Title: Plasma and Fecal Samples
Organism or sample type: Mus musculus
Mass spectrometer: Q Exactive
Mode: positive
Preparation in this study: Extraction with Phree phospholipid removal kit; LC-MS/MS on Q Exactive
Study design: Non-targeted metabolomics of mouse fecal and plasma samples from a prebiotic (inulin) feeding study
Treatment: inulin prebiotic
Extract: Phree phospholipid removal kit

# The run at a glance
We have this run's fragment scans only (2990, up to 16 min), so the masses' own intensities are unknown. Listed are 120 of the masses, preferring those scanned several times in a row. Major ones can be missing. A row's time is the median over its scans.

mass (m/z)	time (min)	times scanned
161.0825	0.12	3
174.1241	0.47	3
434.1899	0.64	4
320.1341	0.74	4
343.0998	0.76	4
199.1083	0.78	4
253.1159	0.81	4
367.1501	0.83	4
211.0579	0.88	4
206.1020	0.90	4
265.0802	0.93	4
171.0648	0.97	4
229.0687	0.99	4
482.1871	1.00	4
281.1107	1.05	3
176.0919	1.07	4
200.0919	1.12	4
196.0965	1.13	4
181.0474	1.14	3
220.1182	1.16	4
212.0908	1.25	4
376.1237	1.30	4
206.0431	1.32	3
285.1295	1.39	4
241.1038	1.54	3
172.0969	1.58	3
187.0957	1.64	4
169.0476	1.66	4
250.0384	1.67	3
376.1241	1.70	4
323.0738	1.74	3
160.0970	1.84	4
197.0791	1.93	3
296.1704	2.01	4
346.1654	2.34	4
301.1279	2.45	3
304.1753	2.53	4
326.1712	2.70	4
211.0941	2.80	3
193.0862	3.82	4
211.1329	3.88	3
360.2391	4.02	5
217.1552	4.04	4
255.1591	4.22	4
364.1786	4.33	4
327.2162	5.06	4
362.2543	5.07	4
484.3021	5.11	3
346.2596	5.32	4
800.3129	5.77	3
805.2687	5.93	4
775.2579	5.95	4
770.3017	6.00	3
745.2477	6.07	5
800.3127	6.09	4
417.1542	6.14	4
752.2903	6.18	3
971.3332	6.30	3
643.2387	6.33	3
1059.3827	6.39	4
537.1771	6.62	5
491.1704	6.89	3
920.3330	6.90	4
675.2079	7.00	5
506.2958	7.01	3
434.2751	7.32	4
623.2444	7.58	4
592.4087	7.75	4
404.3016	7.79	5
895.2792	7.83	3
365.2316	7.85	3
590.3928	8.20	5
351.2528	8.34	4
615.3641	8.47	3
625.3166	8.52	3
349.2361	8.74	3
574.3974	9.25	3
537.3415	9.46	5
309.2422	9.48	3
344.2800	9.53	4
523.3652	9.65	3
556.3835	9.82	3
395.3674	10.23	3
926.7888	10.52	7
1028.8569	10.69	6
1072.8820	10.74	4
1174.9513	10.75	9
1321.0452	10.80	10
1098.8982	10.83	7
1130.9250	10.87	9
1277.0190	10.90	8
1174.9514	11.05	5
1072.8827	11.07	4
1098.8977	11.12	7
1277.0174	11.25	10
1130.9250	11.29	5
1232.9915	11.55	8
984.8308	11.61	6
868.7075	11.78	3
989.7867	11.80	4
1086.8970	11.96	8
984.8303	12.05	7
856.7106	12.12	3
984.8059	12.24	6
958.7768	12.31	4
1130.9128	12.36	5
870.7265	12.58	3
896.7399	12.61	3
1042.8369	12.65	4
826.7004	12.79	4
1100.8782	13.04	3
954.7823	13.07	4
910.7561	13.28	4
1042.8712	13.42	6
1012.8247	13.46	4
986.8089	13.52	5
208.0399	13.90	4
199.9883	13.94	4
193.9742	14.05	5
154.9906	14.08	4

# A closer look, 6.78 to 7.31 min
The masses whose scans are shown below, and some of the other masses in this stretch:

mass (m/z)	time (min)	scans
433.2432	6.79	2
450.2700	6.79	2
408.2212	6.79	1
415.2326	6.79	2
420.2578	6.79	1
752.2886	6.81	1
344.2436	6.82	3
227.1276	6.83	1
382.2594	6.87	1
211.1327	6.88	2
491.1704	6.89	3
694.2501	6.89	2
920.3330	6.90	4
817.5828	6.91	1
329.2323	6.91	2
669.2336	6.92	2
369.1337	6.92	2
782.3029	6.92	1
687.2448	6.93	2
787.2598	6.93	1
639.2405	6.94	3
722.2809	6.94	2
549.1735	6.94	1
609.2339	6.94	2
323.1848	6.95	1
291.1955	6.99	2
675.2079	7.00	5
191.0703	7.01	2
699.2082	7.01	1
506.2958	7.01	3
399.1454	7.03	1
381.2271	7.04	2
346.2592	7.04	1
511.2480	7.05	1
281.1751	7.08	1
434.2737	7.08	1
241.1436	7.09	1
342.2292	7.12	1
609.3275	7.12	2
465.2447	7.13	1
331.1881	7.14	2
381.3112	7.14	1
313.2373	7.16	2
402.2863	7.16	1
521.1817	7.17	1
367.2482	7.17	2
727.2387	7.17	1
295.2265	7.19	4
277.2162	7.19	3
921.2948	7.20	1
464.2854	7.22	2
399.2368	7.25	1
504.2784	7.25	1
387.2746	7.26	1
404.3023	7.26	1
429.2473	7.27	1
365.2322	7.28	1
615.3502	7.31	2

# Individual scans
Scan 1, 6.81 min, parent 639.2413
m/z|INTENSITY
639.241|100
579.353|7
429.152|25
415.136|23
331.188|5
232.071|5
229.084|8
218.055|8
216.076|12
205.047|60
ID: Likely formula C32H40O12 ([M+Na]+, ion C32H40NaO12+).
Peak assignments:
  639.241: C32H40NaO12+ precursor
  429.152: C21H26NaO8+
  415.136: C20H24NaO8+
  331.188: C18H28NaO4+
  229.084: C12H14NaO3+
  218.055: C10H11NaO4+•
  216.076: C11H13NaO3+•
  205.047: C9H10NaO4+

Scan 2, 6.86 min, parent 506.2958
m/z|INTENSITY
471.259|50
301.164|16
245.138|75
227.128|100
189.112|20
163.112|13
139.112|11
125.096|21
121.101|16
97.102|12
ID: Ion formula probably C24H44NO10+.
Peak assignments:
  471.259: C24H39O9+
  301.164: C15H25O6+
  245.138: C12H21O5+
  227.128: C12H19O4+
  189.112: C9H17O4+
  163.112: C11H15O+
  139.112: C9H15O+
  125.096: C8H13O+
  121.101: C9H13+
  97.102: C7H13+

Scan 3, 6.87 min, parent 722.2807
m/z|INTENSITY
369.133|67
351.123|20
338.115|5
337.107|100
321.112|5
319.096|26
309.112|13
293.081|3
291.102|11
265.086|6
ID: Ion formula probably C38H44NO13+.
Peak assignments:
  369.133: C21H21O6+
  351.123: C21H19O5+
  337.107: C20H17O5+
  321.112: C20H17O4+
  319.096: C20H15O4+
  309.112: C19H17O4+
  291.102: C19H15O3+
  265.086: C17H13O3+

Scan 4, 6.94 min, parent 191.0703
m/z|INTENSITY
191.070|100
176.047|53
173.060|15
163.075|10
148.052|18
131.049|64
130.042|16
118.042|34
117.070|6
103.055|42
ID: Composition C11H11O3+; not identified further.
Peak assignments:
  191.070: C11H11O3+ precursor
  176.047: C10H8O3+•
  173.060: C11H9O2+
  163.075: C10H11O2+
  148.052: C9H8O2+•
  131.049: C9H7O+
  130.042: C9H6O+•
  118.042: C8H6O+•
  117.070: C9H9+
  103.055: C8H7+

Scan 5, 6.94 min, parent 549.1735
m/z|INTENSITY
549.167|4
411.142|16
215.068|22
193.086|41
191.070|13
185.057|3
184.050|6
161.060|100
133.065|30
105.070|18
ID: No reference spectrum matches. Candidate ion formulas, none certain: C23H34O13P+, score 0.41; C28H30NaO10+, score 0.32. By mass alone: 105.070 C8H9+.

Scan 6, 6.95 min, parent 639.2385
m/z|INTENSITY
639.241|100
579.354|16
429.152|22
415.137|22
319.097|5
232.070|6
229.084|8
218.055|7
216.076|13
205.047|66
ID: Likely formula C32H40O12 ([M+Na]+, ion C32H40NaO12+).
Peak assignments:
  639.241: C32H40NaO12+ precursor
  429.152: C21H26NaO8+
  415.137: C20H24NaO8+
  319.097: C20H15O4+
  229.084: C12H14NaO3+
  218.055: C10H11NaO4+•
  216.076: C11H13NaO3+•
  205.047: C9H10NaO4+

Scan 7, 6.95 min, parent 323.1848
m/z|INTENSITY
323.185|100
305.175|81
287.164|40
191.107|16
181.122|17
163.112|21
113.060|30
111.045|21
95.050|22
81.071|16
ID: Composition C18H27O5+; not identified further.
Peak assignments:
  323.185: C18H27O5+ precursor
  305.175: C18H25O4+
  287.164: C18H23O3+
  191.107: C12H15O2+
  181.122: C11H17O2+
  163.112: C11H15O+
  113.060: C6H9O2+
  111.045: C6H7O2+
  95.050: C6H7O+
  81.071: C6H9+

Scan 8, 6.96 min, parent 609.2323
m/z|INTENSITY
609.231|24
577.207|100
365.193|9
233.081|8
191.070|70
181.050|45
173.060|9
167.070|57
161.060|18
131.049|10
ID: Ion formula probably C33H37O11+.
Peak assignments:
  609.231: C33H37O11+ precursor
  577.207: C32H33O10+
  233.081: C13H13O4+
  191.070: C11H11O3+
  181.050: C9H9O4+
  173.060: C11H9O2+
  167.070: C9H11O3+
  161.060: C10H9O2+
  131.049: C9H7O+

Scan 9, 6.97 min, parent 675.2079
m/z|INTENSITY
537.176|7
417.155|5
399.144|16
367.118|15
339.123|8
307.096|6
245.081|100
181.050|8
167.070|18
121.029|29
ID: Ion formula probably C36H35O13+.
Peak assignments:
  537.176: C29H29O10+
  417.155: C22H25O8+
  399.144: C22H23O7+
  367.118: C21H19O6+
  339.123: C20H19O5+
  307.096: C19H15O4+
  245.081: C14H13O4+
  181.050: C9H9O4+
  167.070: C9H11O3+
  121.029: C7H5O2+

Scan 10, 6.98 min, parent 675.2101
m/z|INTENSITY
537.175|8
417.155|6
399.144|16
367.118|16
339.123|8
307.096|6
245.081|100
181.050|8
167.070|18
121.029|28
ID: Ion formula probably C36H35O13+.
Peak assignments:
  537.175: C29H29O10+
  417.155: C22H25O8+
  399.144: C22H23O7+
  367.118: C21H19O6+
  339.123: C20H19O5+
  307.096: C19H15O4+
  245.081: C14H13O4+
  181.050: C9H9O4+
  167.070: C9H11O3+
  121.029: C7H5O2+

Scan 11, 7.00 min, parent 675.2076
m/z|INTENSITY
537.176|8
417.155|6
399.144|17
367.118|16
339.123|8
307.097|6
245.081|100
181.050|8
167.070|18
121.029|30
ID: Ion formula probably C36H35O13+.
Peak assignments:
  537.176: C29H29O10+
  417.155: C22H25O8+
  399.144: C22H23O7+
  367.118: C21H19O6+
  339.123: C20H19O5+
  307.097: C19H15O4+
  245.081: C14H13O4+
  181.050: C9H9O4+
  167.070: C9H11O3+
  121.029: C7H5O2+

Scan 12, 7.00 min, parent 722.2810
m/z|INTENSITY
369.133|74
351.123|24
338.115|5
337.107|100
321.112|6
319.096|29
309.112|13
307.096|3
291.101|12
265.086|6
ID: Ion formula probably C38H44NO13+.
Peak assignments:
  369.133: C21H21O6+
  351.123: C21H19O5+
  337.107: C20H17O5+
  321.112: C20H17O4+
  319.096: C20H15O4+
  309.112: C19H17O4+
  291.101: C19H15O3+
  265.086: C17H13O3+

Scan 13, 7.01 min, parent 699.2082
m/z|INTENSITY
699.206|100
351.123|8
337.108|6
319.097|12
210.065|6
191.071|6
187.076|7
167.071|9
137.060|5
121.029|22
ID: Ion formula probably C36H36NaO13+. This ion alone may not settle the call.
Peak assignments:
  699.206: C36H36NaO13+ precursor
  351.123: C21H19O5+
  337.108: C20H17O5+
  319.097: C20H15O4+
  210.065: C12H11NaO2+•
  191.071: C11H11O3+
  187.076: C12H11O2+
  167.071: C9H11O3+
  137.060: C8H9O2+
  121.029: C7H5O2+

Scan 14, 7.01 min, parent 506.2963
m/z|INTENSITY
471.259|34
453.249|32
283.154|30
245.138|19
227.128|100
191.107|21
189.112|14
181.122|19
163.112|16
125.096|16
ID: Likely formula C24H40O10 ([M+NH4]+, ion C24H44NO10+).
Peak assignments:
  471.259: C24H39O9+
  453.249: C24H37O8+
  283.154: C15H23O5+
  245.138: C12H21O5+
  227.128: C12H19O4+
  191.107: C12H15O2+
  189.112: C9H17O4+
  181.122: C11H17O2+
  163.112: C11H15O+
  125.096: C8H13O+

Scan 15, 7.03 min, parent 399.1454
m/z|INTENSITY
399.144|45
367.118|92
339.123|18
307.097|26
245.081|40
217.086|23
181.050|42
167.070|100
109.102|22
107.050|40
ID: Composition C22H23O7+; not identified further.
Candidates, with the chance of each:
  COc1cc(C=C2C(=O)OCC2Cc2cc(OC)c(O)c(OC)c2)cc(OC)c1O as [M+H-H2O]+ (in silico) (8%)
  Ciwujiatone, COc1cc(C(=O)C2COC(c3cc(OC)c(O)c(OC)c3)C2CO)cc(OC)c1O as [M+H-2H2O]+ (7%)
  not listed (85%)
Peak assignments:
  399.144: C22H23O7+ precursor
  367.118: C21H19O6+
  339.123: C20H19O5+
  307.097: C19H15O4+
  245.081: C14H13O4+
  217.086: C13H13O3+
  181.050: C9H9O4+
  167.070: C9H11O3+
  109.102: C8H13+
  107.050: C7H7O+

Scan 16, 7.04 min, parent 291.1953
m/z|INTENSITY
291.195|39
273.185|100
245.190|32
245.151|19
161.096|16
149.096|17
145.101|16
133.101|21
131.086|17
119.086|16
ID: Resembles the [M+H-H2O]+ spectrum of Prostaglandin A1 (CCCCCC(O)C=CC1C=CC(=O)C1CCCCCCC(=O)O, m/z 319.2268); the precursor differs by -C2H4. That gives C18H27O3+. The formula is firmer than the structure.
Peak assignments:
  291.195: C18H27O3+ precursor
  273.185: C18H25O2+
  245.190: C17H25O+
  161.096: C11H13O+
  145.101: C11H13+
  133.101: C10H13+
  131.086: C10H11+
  119.086: C9H11+

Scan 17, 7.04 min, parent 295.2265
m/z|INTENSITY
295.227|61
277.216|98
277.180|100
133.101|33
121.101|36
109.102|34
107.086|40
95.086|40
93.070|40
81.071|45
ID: Composition C18H31O3+; not identified further.
Peak assignments:
  295.227: C18H31O3+ precursor
  277.216: C18H29O2+
  133.101: C10H13+
  121.101: C9H13+
  109.102: C8H13+
  107.086: C8H11+
  95.086: C7H11+
  93.070: C7H9+
  81.071: C6H9+

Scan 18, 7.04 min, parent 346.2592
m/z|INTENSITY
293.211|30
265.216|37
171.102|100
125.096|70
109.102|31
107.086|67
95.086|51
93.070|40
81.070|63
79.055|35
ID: Likely formula C18H32O5 ([M+NH4]+, ion C18H36NO5+).
Peak assignments:
  293.211: C18H29O3+
  265.216: C17H29O2+
  171.102: C9H15O3+
  125.096: C8H13O+
  109.102: C8H13+
  107.086: C8H11+
  95.086: C7H11+
  93.070: C7H9+
  81.070: C6H9+
  79.055: C6H7+

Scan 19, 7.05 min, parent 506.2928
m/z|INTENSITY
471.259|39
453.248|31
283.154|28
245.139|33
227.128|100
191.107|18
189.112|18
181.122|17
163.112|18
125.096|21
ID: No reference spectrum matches. Candidate ion formulas, none certain: C28H44NO5S+, score 0.38. By mass alone: 163.112 C11H15O+, 125.096 C8H13O+.

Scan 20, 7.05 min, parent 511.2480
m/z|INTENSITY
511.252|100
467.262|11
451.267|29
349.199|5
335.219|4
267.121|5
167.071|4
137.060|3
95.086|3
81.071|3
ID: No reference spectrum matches. Candidate ion formulas, none certain: C21H39N2O12+, score 0.16. By mass alone: 95.086 C7H11+.

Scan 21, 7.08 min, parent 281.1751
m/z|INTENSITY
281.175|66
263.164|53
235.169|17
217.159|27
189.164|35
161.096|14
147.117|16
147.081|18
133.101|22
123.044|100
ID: Composition C16H25O4+; not identified further.
Peak assignments:
  281.175: C16H25O4+ precursor
  263.164: C16H23O3+
  235.169: C15H23O2+
  217.159: C15H21O+
  189.164: C14H21+
  161.096: C11H13O+
  147.117: C11H15+
  147.081: C10H11O+
  133.101: C10H13+
  123.044: C7H7O2+

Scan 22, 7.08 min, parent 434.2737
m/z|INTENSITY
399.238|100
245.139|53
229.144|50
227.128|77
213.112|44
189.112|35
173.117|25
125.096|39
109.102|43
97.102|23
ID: Likely formula C21H36O8 ([M+NH4]+, ion C21H40NO8+).
Peak assignments:
  399.238: C21H35O7+
  245.139: C12H21O5+
  229.144: C12H21O4+
  227.128: C12H19O4+
  213.112: C11H17O4+
  189.112: C9H17O4+
  173.117: C9H17O3+
  125.096: C8H13O+
  109.102: C8H13+
  97.102: C7H13+

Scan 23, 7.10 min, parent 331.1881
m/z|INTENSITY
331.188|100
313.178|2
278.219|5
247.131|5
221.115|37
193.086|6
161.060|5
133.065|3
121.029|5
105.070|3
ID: Ion formula probably C18H28NaO4+.
Peak assignments:
  331.188: C18H28NaO4+ precursor
  313.178: C18H26NaO3+
  247.131: C13H20NaO3+
  221.115: C11H18NaO3+
  193.086: C11H13O3+
  161.060: C10H9O2+
  133.065: C9H9O+
  121.029: C7H5O2+
  105.070: C8H9+

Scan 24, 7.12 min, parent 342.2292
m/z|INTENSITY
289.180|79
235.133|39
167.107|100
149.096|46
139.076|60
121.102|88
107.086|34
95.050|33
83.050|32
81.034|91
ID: Composition C18H32NO5+; not identified further.
Peak assignments:
  289.180: C18H25O3+
  167.107: C10H15O2+
  149.096: C10H13O+
  139.076: C8H11O2+
  121.102: C9H13+
  107.086: C8H11+
  95.050: C6H7O+
  83.050: C5H7O+
  81.034: C5H5O+

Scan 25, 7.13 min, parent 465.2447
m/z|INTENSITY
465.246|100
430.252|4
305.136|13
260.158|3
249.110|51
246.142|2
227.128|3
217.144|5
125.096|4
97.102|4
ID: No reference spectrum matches. Formula: undetermined. By mass alone: 125.096 C8H13O+, 97.102 C7H13+.

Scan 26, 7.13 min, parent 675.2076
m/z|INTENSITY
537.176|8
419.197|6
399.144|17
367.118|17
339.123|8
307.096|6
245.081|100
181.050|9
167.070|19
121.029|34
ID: Ion formula probably C36H35O13+.
Peak assignments:
  537.176: C29H29O10+
  399.144: C22H23O7+
  367.118: C21H19O6+
  339.123: C20H19O5+
  307.096: C19H15O4+
  245.081: C14H13O4+
  181.050: C9H9O4+
  167.070: C9H11O3+
  121.029: C7H5O2+

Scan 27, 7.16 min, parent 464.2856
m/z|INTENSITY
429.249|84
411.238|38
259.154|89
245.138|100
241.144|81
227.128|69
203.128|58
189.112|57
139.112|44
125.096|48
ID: Ion formula probably C22H42NO9+.
Peak assignments:
  429.249: C22H37O8+
  411.238: C22H35O7+
  259.154: C13H23O5+
  245.138: C12H21O5+
  241.144: C13H21O4+
  227.128: C12H19O4+
  203.128: C10H19O4+
  189.112: C9H17O4+
  139.112: C9H15O+
  125.096: C8H13O+

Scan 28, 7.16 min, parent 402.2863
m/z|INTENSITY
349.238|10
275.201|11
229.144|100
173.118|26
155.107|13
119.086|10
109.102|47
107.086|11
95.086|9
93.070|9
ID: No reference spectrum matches. Candidate ion formulas, none certain: C21H40NO6+, score 0.54. Under C21H40NO6+: assigned ions: 349.238 C21H33O4+, 275.201 C18H27O2+, 229.144 C12H21O4+, 173.118 C9H17O3+, 155.107 C9H15O2+, 119.086 C9H11+, 109.102 C8H13+, 107.086 C8H11+, 95.086 C7H11+, 93.070 C7H9+.

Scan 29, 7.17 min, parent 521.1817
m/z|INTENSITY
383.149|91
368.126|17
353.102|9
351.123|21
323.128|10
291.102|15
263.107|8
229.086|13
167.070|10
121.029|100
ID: Likely formula C29H28O9 ([M+H]+, ion C29H29O9+).
Peak assignments:
  383.149: C22H23O6+
  368.126: C21H20O6+•
  353.102: C20H17O6+
  351.123: C21H19O5+
  323.128: C20H19O4+
  291.102: C19H15O3+
  263.107: C18H15O2+
  229.086: C14H13O3+
  167.070: C9H11O3+
  121.029: C7H5O2+

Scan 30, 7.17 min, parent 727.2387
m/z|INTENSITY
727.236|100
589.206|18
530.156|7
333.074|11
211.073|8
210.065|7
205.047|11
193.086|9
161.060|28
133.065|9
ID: Likely formula C38H40O13 ([M+Na]+, ion C38H40NaO13+).
Peak assignments:
  727.236: C38H40NaO13+ precursor
  589.206: C31H34NaO10+
  530.156: C28H27NaO9+•
  333.074: C18H14NaO5+
  211.073: C12H12NaO2+
  210.065: C12H11NaO2+•
  205.047: C9H10NaO4+
  193.086: C11H13O3+
  161.060: C10H9O2+
  133.065: C9H9O+

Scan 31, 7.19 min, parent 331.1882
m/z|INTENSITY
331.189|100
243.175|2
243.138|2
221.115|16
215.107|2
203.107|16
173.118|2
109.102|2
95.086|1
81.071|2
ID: Ion formula probably C18H28NaO4+.
Peak assignments:
  331.189: C18H28NaO4+ precursor
  243.175: C17H23O+
  243.138: C16H19O2+
  221.115: C11H18NaO3+
  203.107: C13H15O2+
  173.118: C9H17O3+
  109.102: C8H13+
  95.086: C7H11+
  81.071: C6H9+

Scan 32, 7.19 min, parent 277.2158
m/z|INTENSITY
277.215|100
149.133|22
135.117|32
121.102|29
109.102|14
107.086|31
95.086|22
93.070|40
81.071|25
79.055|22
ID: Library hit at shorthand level: FA 18:4 | C18H28O2 | [M+H]+.
Peak assignments:
  277.215: C18H29O2+ precursor
  149.133: C11H17+
  135.117: C10H15+
  121.102: C9H13+
  109.102: C8H13+
  107.086: C8H11+
  95.086: C7H11+
  93.070: C7H9+
  81.071: C6H9+
  79.055: C6H7+

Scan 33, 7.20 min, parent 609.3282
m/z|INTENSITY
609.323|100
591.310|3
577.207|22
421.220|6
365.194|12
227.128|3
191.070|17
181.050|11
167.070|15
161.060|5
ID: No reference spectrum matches. Formula: undetermined.

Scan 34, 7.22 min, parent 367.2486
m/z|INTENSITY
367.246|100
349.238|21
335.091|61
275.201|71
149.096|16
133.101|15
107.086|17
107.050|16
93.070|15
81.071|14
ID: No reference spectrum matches. Formula: undetermined. Mass differences fit H2O to 349.238. By mass alone: 149.096 C10H13O+, 133.101 C10H13+, 107.086 C8H11+, 107.050 C7H7O+, 93.070 C7H9+, 81.071 C6H9+.

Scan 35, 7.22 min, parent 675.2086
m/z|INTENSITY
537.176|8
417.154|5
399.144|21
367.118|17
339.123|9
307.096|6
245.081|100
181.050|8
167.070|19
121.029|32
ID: Ion formula probably C36H35O13+.
Peak assignments:
  537.176: C29H29O10+
  417.154: C22H25O8+
  399.144: C22H23O7+
  367.118: C21H19O6+
  339.123: C20H19O5+
  307.096: C19H15O4+
  245.081: C14H13O4+
  181.050: C9H9O4+
  167.070: C9H11O3+
  121.029: C7H5O2+

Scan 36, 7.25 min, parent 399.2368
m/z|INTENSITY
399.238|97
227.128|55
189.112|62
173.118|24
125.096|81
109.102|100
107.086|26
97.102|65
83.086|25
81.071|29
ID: Likely formula C21H34O7 ([M+H]+, ion C21H35O7+).
Peak assignments:
  399.238: C21H35O7+ precursor
  227.128: C12H19O4+
  189.112: C9H17O4+
  173.118: C9H17O3+
  125.096: C8H13O+
  109.102: C8H13+
  107.086: C8H11+
  97.102: C7H13+
  83.086: C6H11+
  81.071: C6H9+

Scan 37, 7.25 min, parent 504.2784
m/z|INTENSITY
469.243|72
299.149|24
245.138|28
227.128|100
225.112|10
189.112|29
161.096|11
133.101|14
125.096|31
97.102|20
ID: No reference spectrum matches. Candidate ion formulas, none certain: C28H42NO5S+, score 0.50. Mass differences fit H2O + NH3 to 469.243. By mass alone: 133.101 C10H13+, 125.096 C8H13O+, 97.102 C7H13+.

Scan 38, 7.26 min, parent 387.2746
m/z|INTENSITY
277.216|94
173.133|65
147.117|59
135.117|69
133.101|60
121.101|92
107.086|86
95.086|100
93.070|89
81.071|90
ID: Likely formula C21H38O6 ([M+H]+, ion C21H39O6+).
Peak assignments:
  277.216: C18H29O2+
  173.133: C13H17+
  147.117: C11H15+
  135.117: C10H15+
  133.101: C10H13+
  121.101: C9H13+
  107.086: C8H11+
  95.086: C7H11+
  93.070: C7H9+
  81.071: C6H9+

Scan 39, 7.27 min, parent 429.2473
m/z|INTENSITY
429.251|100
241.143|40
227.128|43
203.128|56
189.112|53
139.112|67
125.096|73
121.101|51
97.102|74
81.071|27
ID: Composition C22H37O8+; not identified further.
Peak assignments:
  429.251: C22H37O8+ precursor
  241.143: C13H21O4+
  227.128: C12H19O4+
  203.128: C10H19O4+
  189.112: C9H17O4+
  139.112: C9H15O+
  125.096: C8H13O+
  121.101: C9H13+
  97.102: C7H13+
  81.071: C6H9+

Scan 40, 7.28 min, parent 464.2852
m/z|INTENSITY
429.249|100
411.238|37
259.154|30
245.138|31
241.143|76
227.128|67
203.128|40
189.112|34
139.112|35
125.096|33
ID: Ion formula probably C22H42NO9+.
Peak assignments:
  429.249: C22H37O8+
  411.238: C22H35O7+
  259.154: C13H23O5+
  245.138: C12H21O5+
  241.143: C13H21O4+
  227.128: C12H19O4+
  203.128: C10H19O4+
  189.112: C9H17O4+
  139.112: C9H15O+
  125.096: C8H13O+

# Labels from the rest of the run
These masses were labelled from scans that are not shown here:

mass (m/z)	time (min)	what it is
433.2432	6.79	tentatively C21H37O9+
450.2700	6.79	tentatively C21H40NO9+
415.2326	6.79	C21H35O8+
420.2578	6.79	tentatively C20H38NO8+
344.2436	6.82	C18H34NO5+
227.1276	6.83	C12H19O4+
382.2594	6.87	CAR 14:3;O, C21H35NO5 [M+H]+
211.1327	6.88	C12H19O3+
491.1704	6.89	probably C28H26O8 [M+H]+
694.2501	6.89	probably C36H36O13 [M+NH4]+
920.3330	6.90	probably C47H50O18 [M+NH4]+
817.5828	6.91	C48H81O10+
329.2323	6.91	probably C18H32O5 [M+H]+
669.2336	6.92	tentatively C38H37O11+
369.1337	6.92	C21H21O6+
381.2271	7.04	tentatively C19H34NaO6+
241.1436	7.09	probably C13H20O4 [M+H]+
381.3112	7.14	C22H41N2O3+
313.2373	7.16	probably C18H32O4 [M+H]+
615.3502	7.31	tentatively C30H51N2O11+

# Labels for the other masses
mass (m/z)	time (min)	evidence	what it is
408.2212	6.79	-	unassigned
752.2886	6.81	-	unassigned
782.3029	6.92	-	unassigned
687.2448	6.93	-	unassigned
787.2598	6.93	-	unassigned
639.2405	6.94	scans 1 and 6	probably C32H40O12 [M+Na]+
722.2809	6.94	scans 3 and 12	tentatively C38H44NO13+
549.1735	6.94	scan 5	unassigned
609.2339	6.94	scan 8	tentatively C33H37O11+
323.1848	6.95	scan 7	C18H27O5+
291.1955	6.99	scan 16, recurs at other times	C18H27O3+ (perhaps background, or a peak's tail)
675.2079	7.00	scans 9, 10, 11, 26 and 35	tentatively C36H35O13+
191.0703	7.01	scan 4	C11H11O3+
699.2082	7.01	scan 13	tentatively C36H36NaO13+
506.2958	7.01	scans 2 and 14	probably C24H40O10 [M+NH4]+
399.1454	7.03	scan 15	C22H23O7+
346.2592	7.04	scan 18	probably C18H32O5 [M+NH4]+
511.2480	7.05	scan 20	unassigned
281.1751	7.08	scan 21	C16H25O4+
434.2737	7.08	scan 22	probably C21H36O8 [M+NH4]+
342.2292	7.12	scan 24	C18H32NO5+
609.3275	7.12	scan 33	unassigned
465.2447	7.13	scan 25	unassigned
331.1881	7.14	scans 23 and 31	tentatively C18H28NaO4+
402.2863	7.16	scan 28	unassigned
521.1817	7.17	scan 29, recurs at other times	probably C29H28O9 [M+H]+ (perhaps background, or a peak's tail)
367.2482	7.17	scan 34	unassigned
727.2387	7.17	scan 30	probably C38H40O13 [M+Na]+
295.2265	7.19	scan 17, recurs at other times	C18H31O3+ (perhaps background, or a peak's tail)
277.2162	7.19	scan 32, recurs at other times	putatively FA 18:4, C18H28O2 [M+H]+ (perhaps background, or a peak's tail)
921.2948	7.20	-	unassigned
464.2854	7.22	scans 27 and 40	tentatively C22H42NO9+
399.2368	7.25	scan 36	probably C21H34O7 [M+H]+
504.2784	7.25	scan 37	unassigned
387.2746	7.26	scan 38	probably C21H38O6 [M+H]+
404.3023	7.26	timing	probably [M+NH4]+ of the molecule that gives 387.2746 (C21H38O6)
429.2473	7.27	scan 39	C22H37O8+
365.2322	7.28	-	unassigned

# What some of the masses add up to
- At 7.26 min, 2 masses probably come from one molecule, C21H38O6: 387.2746 [M+H]+ and 404.3023 [M+NH4]+.